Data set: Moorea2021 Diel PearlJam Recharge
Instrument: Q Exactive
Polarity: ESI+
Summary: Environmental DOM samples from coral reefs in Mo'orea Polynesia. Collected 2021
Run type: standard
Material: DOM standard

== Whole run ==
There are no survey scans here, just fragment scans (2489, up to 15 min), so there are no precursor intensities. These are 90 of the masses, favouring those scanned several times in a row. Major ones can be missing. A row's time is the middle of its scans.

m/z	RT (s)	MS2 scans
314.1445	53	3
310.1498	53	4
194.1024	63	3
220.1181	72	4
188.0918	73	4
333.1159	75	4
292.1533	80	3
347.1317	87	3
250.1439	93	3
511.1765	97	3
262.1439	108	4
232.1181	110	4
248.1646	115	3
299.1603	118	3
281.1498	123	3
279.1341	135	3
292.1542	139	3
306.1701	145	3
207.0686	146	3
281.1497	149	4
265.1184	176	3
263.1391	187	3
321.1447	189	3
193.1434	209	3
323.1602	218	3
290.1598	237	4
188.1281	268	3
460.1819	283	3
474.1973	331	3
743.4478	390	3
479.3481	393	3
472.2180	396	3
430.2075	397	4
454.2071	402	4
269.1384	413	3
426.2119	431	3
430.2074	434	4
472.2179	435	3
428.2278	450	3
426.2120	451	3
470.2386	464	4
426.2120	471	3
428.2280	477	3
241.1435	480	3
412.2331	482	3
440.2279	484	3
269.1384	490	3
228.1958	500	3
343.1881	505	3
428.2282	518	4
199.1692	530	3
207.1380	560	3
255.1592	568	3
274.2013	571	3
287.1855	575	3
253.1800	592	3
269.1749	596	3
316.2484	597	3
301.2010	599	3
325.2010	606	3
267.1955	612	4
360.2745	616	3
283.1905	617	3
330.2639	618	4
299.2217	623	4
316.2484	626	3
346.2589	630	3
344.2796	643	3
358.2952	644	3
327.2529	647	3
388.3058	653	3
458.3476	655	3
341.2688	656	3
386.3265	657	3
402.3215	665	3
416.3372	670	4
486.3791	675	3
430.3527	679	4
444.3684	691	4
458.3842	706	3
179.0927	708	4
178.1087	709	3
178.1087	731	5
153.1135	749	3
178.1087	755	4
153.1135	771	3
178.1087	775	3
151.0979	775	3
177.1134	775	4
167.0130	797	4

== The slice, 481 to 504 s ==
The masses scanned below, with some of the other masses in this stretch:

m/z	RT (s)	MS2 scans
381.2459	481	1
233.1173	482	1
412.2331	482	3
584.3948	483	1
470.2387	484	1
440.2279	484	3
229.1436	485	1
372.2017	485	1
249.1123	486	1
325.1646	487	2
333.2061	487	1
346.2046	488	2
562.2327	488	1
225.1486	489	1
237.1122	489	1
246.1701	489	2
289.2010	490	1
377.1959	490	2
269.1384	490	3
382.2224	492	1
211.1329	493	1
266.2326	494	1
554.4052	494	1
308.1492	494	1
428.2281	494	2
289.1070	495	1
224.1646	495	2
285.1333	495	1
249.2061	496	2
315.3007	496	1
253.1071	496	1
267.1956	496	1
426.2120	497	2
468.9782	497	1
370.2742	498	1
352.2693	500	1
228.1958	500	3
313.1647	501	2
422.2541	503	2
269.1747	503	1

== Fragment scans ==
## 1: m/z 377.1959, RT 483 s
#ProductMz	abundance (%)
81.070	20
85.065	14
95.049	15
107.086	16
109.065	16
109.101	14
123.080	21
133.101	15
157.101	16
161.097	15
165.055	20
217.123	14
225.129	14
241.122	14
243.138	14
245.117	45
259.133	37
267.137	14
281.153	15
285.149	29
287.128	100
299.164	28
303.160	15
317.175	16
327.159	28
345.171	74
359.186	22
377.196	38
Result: The ion is C21H29O6+.
Fragment ions: 81.070 = C6H9+; 85.065 = C5H9O+; 95.049 = C6H7O+; 107.086 = C8H11+; 109.065 = C7H9O+; 109.101 = C8H13+; 123.080 = C8H11O+; 133.101 = C10H13+; 157.101 = C12H13+; 161.097 = C11H13O+; 165.055 = C9H9O3+; 217.123 = C14H17O2+; 241.122 = C16H17O2+; 243.138 = C16H19O2+; 245.117 = C15H17O3+; 259.133 = C16H19O3+; 267.137 = C18H19O2+; 281.153 = C19H21O2+; 285.149 = C18H21O3+ loss of C3H8O3; 287.128 = C17H19O4+ loss of C4H10O2; 299.164 = C19H23O3+ loss of C2H6O3; 303.160 = C18H23O4+ loss of C3H6O2; 317.175 = C19H25O4+ loss of C2H4O2; 327.159 = C20H23O4+; 345.171 = C20H25O5+ loss of CH4O; 359.186 = C21H27O5+ loss of H2O; 377.196 = C21H29O6+ precursor

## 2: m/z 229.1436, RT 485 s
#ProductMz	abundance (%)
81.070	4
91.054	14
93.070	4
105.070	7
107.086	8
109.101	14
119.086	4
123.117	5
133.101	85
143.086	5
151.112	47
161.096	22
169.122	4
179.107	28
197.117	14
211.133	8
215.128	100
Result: The ion is C12H21O4+.
Fragment ions: 91.054 = C7H7+; 105.070 = C8H9+; 107.086 = C8H11+; 109.101 = C8H13+; 119.086 = C9H11+; 123.117 = C9H15+; 133.101 = C10H13+; 143.086 = C11H11+; 151.112 = C10H15O+ loss of C2H6O3; 161.096 = C11H13O+; 169.122 = C10H17O2+ loss of C2H4O2; 179.107 = C11H15O2+; 197.117 = C11H17O3+ loss of CH4O; 211.133 = C12H19O3+ loss of H2O; 215.128 = C11H19O4+ loss of CH2

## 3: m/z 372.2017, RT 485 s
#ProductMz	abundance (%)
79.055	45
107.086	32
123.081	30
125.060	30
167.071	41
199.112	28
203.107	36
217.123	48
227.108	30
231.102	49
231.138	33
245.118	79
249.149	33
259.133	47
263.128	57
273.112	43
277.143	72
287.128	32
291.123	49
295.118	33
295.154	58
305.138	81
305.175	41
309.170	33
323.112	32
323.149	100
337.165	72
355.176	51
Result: Ion C18H30NO7+, likely [M+NH4]+ of C18H26O7; structure open.
Fragment ions: 79.055 = C6H7+; 107.086 = C8H11+; 123.081 = C8H11O+; 125.060 = C7H9O2+; 167.071 = C9H11O3+; 199.112 = C14H15O+; 203.107 = C13H15O2+; 231.138 = C15H19O2+; 245.118 = C15H17O3+; 249.149 = C15H21O3+; 259.133 = C16H19O3+; 263.128 = C15H19O4+; 273.112 = C16H17O4+; 277.143 = C16H21O4+; 287.128 = C17H19O4+; 291.123 = C16H19O5+; 295.118 = C15H19O6+; 295.154 = C16H23O5+ loss of C2H7NO2; 305.138 = C17H21O5+; 309.170 = C17H25O5+ loss of CH5NO2; 323.149 = C17H23O6+; 337.165 = C18H25O6+ loss of H2O + NH3; 355.176 = C18H27O7+ loss of NH3

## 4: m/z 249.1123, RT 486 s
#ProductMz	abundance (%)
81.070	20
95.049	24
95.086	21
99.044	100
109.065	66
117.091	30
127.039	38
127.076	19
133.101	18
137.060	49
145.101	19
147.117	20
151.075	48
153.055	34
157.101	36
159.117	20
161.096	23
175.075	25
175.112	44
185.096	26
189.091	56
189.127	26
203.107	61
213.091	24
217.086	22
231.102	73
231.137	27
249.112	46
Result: The ion is C14H17O4+.
Fragment ions: 81.070 = C6H9+; 95.049 = C6H7O+; 95.086 = C7H11+; 99.044 = C5H7O2+; 109.065 = C7H9O+; 117.091 = C6H13O2+; 127.039 = C6H7O3+; 127.076 = C7H11O2+; 133.101 = C10H13+; 137.060 = C8H9O2+; 145.101 = C11H13+; 147.117 = C11H15+; 151.075 = C9H11O2+ loss of C5H6O2; 153.055 = C8H9O3+ loss of C6H8O; 157.101 = C12H13+ loss of C2H4O4; 159.117 = C12H15+ loss of C2H2O4; 161.096 = C11H13O+ loss of C3H4O3; 175.075 = C11H11O2+ loss of C3H6O2; 175.112 = C12H15O+ loss of C2H2O3; 185.096 = C13H13O+ loss of CH2O2 + H2O; 189.091 = C12H13O2+ loss of C2H4O2; 203.107 = C13H15O2+ loss of CH2O2; 213.091 = C14H13O2+ loss of 2 H2O; 217.086 = C13H13O3+ loss of CH4O; 231.102 = C14H15O3+ loss of H2O; 249.112 = C14H17O4+ precursor

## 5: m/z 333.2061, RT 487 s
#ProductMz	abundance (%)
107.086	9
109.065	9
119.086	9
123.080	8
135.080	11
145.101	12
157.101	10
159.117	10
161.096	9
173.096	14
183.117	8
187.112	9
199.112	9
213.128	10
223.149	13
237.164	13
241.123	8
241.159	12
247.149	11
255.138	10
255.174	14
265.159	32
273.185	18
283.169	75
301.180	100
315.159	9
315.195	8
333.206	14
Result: Ion C20H29O4+, likely [M+H]+ of C20H28O4; structure open.
Fragment ions: 107.086 = C8H11+; 109.065 = C7H9O+; 119.086 = C9H11+; 123.080 = C8H11O+; 135.080 = C9H11O+; 145.101 = C11H13+; 157.101 = C12H13+; 159.117 = C12H15+; 161.096 = C11H13O+; 173.096 = C12H13O+; 183.117 = C14H15+; 187.112 = C13H15O+; 199.112 = C14H15O+; 213.128 = C15H17O+; 223.149 = C17H19+; 237.164 = C18H21+; 241.159 = C17H21O+ loss of C3H8O3; 247.149 = C19H19+; 255.138 = C17H19O2+; 255.174 = C18H23O+ loss of C2H6O3; 265.159 = C19H21O+; 273.185 = C18H25O2+ loss of C2H4O2; 283.169 = C19H23O2+; 301.180 = C19H25O3+ loss of CH4O; 315.195 = C20H27O3+ loss of H2O; 333.206 = C20H29O4+ precursor

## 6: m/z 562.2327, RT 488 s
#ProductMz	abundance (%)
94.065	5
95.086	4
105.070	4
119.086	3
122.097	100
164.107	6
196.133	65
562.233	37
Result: Candidate ion formulas, none certain: C21H40NO16+, score 0.30. By mass alone: 164.107 C10H14NO+, 122.097 C8H12N+, 94.065 C6H8N+.

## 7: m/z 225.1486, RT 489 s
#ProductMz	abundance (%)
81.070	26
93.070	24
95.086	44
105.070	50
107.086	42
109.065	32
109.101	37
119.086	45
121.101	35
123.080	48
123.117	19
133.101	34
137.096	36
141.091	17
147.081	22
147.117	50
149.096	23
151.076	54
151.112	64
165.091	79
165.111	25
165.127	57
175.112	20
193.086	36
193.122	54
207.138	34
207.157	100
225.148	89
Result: Ion C13H21O3+, likely [M+H]+ of C13H20O3; structure open.
Fragment ions: 81.070 = C6H9+; 93.070 = C7H9+; 95.086 = C7H11+; 105.070 = C8H9+; 107.086 = C8H11+; 109.065 = C7H9O+; 109.101 = C8H13+; 119.086 = C9H11+; 121.101 = C9H13+; 123.080 = C8H11O+; 123.117 = C9H15+; 133.101 = C10H13+ loss of C3H8O3; 137.096 = C9H13O+ loss of C4H8O2; 141.091 = C8H13O2+ loss of C5H8O; 147.081 = C10H11O+; 147.117 = C11H15+ loss of C2H6O3; 149.096 = C10H13O+ loss of C3H8O2; 151.076 = C9H11O2+ loss of C4H10O; 151.112 = C10H15O+ loss of C3H6O2; 165.091 = C10H13O2+ loss of C3H8O; 165.127 = C11H17O+ loss of C2H4O2; 175.112 = C12H15O+; 193.122 = C12H17O2+ loss of CH4O; 207.138 = C13H19O2+ loss of H2O; 225.148 = C13H21O3+ precursor

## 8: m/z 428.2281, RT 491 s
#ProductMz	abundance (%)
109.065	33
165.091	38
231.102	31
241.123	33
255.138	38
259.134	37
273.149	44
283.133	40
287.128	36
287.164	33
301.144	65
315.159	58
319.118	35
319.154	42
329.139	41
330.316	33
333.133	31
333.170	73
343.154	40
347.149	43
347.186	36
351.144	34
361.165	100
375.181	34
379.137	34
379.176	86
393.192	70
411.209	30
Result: Ion C21H34NO8+, likely [M+NH4]+ of C21H30O8; structure open.
Fragment ions: 109.065 = C7H9O+; 165.091 = C10H13O2+; 231.102 = C14H15O3+; 283.133 = C18H19O3+; 287.164 = C18H23O3+; 301.144 = C18H21O4+; 315.159 = C19H23O4+; 319.154 = C18H23O5+; 329.139 = C19H21O5+; 333.133 = C18H21O6+; 333.170 = C19H25O5+; 343.154 = C20H23O5+; 347.149 = C19H23O6+; 347.186 = C20H27O5+; 351.144 = C18H23O7+; 361.165 = C20H25O6+; 375.181 = C21H27O6+ loss of 2 H2O + NH3; 379.176 = C20H27O7+; 393.192 = C21H29O7+ loss of H2O + NH3

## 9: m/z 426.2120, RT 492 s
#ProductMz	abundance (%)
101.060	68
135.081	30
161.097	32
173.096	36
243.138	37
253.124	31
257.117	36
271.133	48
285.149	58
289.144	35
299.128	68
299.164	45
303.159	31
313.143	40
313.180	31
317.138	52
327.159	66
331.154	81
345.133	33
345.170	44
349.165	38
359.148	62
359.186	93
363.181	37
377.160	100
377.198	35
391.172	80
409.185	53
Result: Ion C21H32NO8+, likely [M+NH4]+ of C21H28O8; structure open.
Fragment ions: 101.060 = C5H9O2+; 135.081 = C9H11O+; 161.097 = C11H13O+; 173.096 = C12H13O+; 243.138 = C16H19O2+; 285.149 = C18H21O3+; 289.144 = C17H21O4+; 299.128 = C18H19O4+; 299.164 = C19H23O3+; 303.159 = C18H23O4+; 313.143 = C19H21O4+; 313.180 = C20H25O3+; 317.138 = C18H21O5+; 327.159 = C20H23O4+; 331.154 = C19H23O5+; 345.133 = C19H21O6+; 345.170 = C20H25O5+; 349.165 = C19H25O6+ loss of C2H7NO2; 359.148 = C20H23O6+; 363.181 = C20H27O6+ loss of CH5NO2; 377.160 = C20H25O7+

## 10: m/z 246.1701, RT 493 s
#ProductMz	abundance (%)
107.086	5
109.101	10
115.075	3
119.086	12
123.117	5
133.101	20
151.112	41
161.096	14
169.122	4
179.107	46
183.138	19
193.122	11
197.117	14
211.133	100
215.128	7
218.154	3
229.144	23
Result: The ion is C12H24NO4+.
Fragment ions: 107.086 = C8H11+; 109.101 = C8H13+; 119.086 = C9H11+; 123.117 = C9H15+; 133.101 = C10H13+; 151.112 = C10H15O+; 161.096 = C11H13O+; 169.122 = C10H17O2+ loss of C2H7NO2; 179.107 = C11H15O2+; 183.138 = C11H19O2+ loss of CH5NO2; 193.122 = C12H17O2+ loss of 2 H2O + NH3; 197.117 = C11H17O3+; 211.133 = C12H19O3+ loss of H2O + NH3; 215.128 = C11H19O4+ loss of CH5N; 229.144 = C12H21O4+ loss of NH3

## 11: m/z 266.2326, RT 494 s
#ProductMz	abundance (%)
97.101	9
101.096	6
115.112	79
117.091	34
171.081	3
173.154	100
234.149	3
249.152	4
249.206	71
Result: Likely Tri(propylene glycol) butyl ether, CCCCOCC(C)OCC(C)OCC(C)O (C13H28O4, [M+NH4]+).
Possible structures for C13H28O4 [M+NH4]+ (probability): Tri(propylene glycol) butyl ether, CCCCOCC(C)OCC(C)OCC(C)O (0.70); 3-[3-(3-butoxypropoxy)propoxy]propan-1-ol, CCCCOCCCOCCCOCCCO (0.08); something else (0.22)
Fragment ions: 97.101 = C7H13+; 101.096 = C6H13O+; 115.112 = C7H15O+ (*C(C)COCCCC); 117.091 = C6H13O2+ (*CC(C)OCC(C)O); 173.154 = C10H21O2+ (*C(C)COC(C)COCCCC); 249.206 = C13H29O4+ loss of NH3

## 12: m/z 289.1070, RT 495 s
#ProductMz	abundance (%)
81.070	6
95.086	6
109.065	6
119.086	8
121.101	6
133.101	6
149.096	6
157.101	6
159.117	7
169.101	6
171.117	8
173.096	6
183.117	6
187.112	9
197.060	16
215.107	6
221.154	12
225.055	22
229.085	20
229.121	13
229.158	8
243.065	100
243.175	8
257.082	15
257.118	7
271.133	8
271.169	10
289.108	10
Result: Ion C16H17O5+, likely [M+H]+ of C16H16O5; structure open.
Fragment ions: 81.070 = C6H9+; 95.086 = C7H11+; 109.065 = C7H9O+; 119.086 = C9H11+; 121.101 = C9H13+; 133.101 = C10H13+; 149.096 = C10H13O+; 157.101 = C12H13+; 159.117 = C12H15+; 169.101 = C13H13+; 171.117 = C13H15+; 173.096 = C12H13O+; 183.117 = C14H15+; 187.112 = C13H15O+; 197.060 = C13H9O2+ loss of C3H8O3; 215.107 = C14H15O2+ loss of C2H2O3; 225.055 = C14H9O3+; 229.085 = C14H13O3+ loss of C2H4O2; 243.065 = C14H11O4+ loss of C2H6O; 289.108 = C16H17O5+ precursor

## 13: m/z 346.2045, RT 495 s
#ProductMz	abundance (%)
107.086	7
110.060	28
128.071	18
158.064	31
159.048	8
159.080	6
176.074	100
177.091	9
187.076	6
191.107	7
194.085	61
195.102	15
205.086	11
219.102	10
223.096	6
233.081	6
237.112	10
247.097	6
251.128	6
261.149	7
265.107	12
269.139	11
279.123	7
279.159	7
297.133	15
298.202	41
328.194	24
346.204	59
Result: Tentative composition C17H32NO4S+.
Fragment ions: 107.086 = C8H11+; 110.060 = C6H8NO+; 128.071 = C6H10NO2+; 158.064 = C7H12NOS+; 159.048 = C7H11O2S+; 159.080 = C11H11O+; 176.074 = C7H14NO2S+; 177.091 = C11H13O2+; 187.076 = C12H11O2+; 194.085 = C7H16NO3S+; 195.102 = C11H15O3+; 298.202 = C16H28NO4+ loss of CH4S; 328.194 = C17H30NO3S+ loss of H2O; 346.204 = C17H32NO4S+ precursor

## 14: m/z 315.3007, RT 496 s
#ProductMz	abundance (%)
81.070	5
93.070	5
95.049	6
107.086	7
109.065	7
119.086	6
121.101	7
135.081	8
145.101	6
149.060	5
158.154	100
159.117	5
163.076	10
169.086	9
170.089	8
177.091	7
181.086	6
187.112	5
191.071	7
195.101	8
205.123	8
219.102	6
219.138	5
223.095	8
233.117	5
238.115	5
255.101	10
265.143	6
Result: Tentative composition C18H39N2O2+.
Fragment ions: 81.070 = C6H9+; 93.070 = C7H9+; 95.049 = C6H7O+; 107.086 = C8H11+; 109.065 = C7H9O+; 119.086 = C9H11+; 121.101 = C9H13+; 135.081 = C9H11O+; 145.101 = C11H13+; 158.154 = C9H20NO+; 159.117 = C12H15+

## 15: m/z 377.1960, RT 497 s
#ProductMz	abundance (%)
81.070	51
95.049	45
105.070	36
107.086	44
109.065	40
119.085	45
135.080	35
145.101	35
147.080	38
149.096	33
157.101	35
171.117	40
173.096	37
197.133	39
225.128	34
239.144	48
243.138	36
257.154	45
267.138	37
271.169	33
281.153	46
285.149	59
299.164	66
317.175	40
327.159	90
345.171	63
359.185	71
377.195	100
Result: The ion is C21H29O6+.
Fragment ions: 81.070 = C6H9+; 95.049 = C6H7O+; 105.070 = C8H9+; 107.086 = C8H11+; 109.065 = C7H9O+; 119.085 = C9H11+; 135.080 = C9H11O+; 145.101 = C11H13+; 147.080 = C10H11O+; 149.096 = C10H13O+; 157.101 = C12H13+; 171.117 = C13H15+; 173.096 = C12H13O+; 197.133 = C15H17+; 225.128 = C16H17O+; 239.144 = C17H19O+; 243.138 = C16H19O2+; 257.154 = C17H21O2+; 267.138 = C18H19O2+; 271.169 = C18H23O2+; 281.153 = C19H21O2+; 285.149 = C18H21O3+ loss of C3H8O3; 299.164 = C19H23O3+ loss of C2H6O3; 317.175 = C19H25O4+ loss of C2H4O2; 327.159 = C20H23O4+; 345.171 = C20H25O5+ loss of CH4O; 359.185 = C21H27O5+ loss of H2O; 377.195 = C21H29O6+ precursor

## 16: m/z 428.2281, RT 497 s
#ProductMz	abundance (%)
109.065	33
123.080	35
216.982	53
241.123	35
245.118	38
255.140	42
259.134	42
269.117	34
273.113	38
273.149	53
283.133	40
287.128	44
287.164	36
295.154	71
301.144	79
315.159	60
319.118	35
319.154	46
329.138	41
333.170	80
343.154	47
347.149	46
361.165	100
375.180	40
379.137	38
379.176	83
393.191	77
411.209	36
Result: Ion C21H34NO8+, likely [M+NH4]+ of C21H30O8; structure open.
Fragment ions: 109.065 = C7H9O+; 123.080 = C8H11O+; 283.133 = C18H19O3+; 287.164 = C18H23O3+; 295.154 = C16H23O5+; 301.144 = C18H21O4+; 315.159 = C19H23O4+; 319.154 = C18H23O5+; 329.138 = C19H21O5+; 333.170 = C19H25O5+; 343.154 = C20H23O5+; 347.149 = C19H23O6+; 361.165 = C20H25O6+; 375.180 = C21H27O6+ loss of 2 H2O + NH3; 379.176 = C20H27O7+; 393.191 = C21H29O7+ loss of H2O + NH3

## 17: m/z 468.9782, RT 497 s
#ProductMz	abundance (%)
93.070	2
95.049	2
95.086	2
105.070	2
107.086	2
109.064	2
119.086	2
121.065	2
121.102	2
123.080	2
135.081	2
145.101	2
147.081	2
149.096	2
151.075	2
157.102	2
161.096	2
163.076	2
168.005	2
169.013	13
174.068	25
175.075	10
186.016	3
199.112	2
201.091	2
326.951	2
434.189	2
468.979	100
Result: By mass alone: 151.075 C9H11O2+, 149.096 C10H13O+, 145.101 C11H13+, 135.081 C9H11O+, 123.080 C8H11O+, 121.065 C8H9O+, 119.086 C9H11+, 109.064 C7H9O+, 107.086 C8H11+, 105.070 C8H9+, 95.086 C7H11+, 95.049 C6H7O+, 93.070 C7H9+.

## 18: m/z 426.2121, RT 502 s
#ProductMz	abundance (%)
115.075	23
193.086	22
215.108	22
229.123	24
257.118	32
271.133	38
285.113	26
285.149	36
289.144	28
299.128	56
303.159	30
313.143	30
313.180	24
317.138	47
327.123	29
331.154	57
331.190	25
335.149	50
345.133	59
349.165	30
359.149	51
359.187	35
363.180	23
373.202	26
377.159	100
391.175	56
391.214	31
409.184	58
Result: Ion C21H32NO8+, likely [M+NH4]+ of C21H28O8; structure open.
Fragment ions: 115.075 = C6H11O2+; 193.086 = C11H13O3+; 215.108 = C14H15O2+; 229.123 = C15H17O2+; 285.149 = C18H21O3+; 289.144 = C17H21O4+; 299.128 = C18H19O4+; 303.159 = C18H23O4+; 313.143 = C19H21O4+; 313.180 = C20H25O3+; 317.138 = C18H21O5+; 327.123 = C19H19O5+; 331.154 = C19H23O5+; 331.190 = C20H27O4+ loss of CH5NO4; 335.149 = C18H23O6+ loss of C3H9NO2; 345.133 = C19H21O6+; 349.165 = C19H25O6+ loss of C2H7NO2; 359.149 = C20H23O6+; 363.180 = C20H27O6+ loss of CH5NO2; 377.159 = C20H25O7+; 391.175 = C21H27O7+ loss of H2O + NH3

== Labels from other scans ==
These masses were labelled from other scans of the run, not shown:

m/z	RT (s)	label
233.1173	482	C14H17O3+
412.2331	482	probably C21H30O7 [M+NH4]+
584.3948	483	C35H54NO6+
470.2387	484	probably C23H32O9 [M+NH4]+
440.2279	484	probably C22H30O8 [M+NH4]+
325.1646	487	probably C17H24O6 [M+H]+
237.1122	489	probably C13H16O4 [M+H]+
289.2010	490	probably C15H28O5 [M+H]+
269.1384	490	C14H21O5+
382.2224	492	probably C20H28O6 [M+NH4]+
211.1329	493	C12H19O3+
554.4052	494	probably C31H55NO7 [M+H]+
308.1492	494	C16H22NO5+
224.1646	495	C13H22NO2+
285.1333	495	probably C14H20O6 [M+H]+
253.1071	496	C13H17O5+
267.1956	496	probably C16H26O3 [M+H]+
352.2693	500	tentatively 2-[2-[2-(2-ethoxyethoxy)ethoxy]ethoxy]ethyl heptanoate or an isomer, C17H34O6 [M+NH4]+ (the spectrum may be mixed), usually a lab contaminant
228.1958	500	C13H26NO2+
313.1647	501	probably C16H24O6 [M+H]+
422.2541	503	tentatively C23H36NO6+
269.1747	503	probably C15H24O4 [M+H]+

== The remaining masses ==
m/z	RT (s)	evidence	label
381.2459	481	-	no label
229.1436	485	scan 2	C12H21O4+
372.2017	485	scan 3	probably C18H26O7 [M+NH4]+
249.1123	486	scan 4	C14H17O4+
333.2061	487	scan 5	probably C20H28O4 [M+H]+
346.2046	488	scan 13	tentatively C17H32NO4S+
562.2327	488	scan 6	no label
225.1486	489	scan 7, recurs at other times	probably C13H20O3 [M+H]+ (perhaps background, or a peak's tail)
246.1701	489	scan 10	C12H24NO4+
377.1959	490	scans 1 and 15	C21H29O6+
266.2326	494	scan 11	likely Tri(propylene glycol) butyl ether, C13H28O4 [M+NH4]+, usually a lab contaminant
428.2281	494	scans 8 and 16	probably C21H30O8 [M+NH4]+
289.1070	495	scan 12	probably C16H16O5 [M+H]+
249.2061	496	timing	probably [M+H]+ of the molecule that gives 266.2326 (likely Tri(propylene glycol) butyl ether), usually a lab contaminant
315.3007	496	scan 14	tentatively C18H39N2O2+
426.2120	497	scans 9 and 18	probably C21H28O8 [M+NH4]+
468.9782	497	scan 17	no label
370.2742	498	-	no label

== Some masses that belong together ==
- At 494 s, 2 masses probably come from one molecule, likely Tri(propylene glycol) butyl ether (C13H28O4), usually a lab contaminant: 266.2326 [M+NH4]+ and 249.2061 [M+H]+.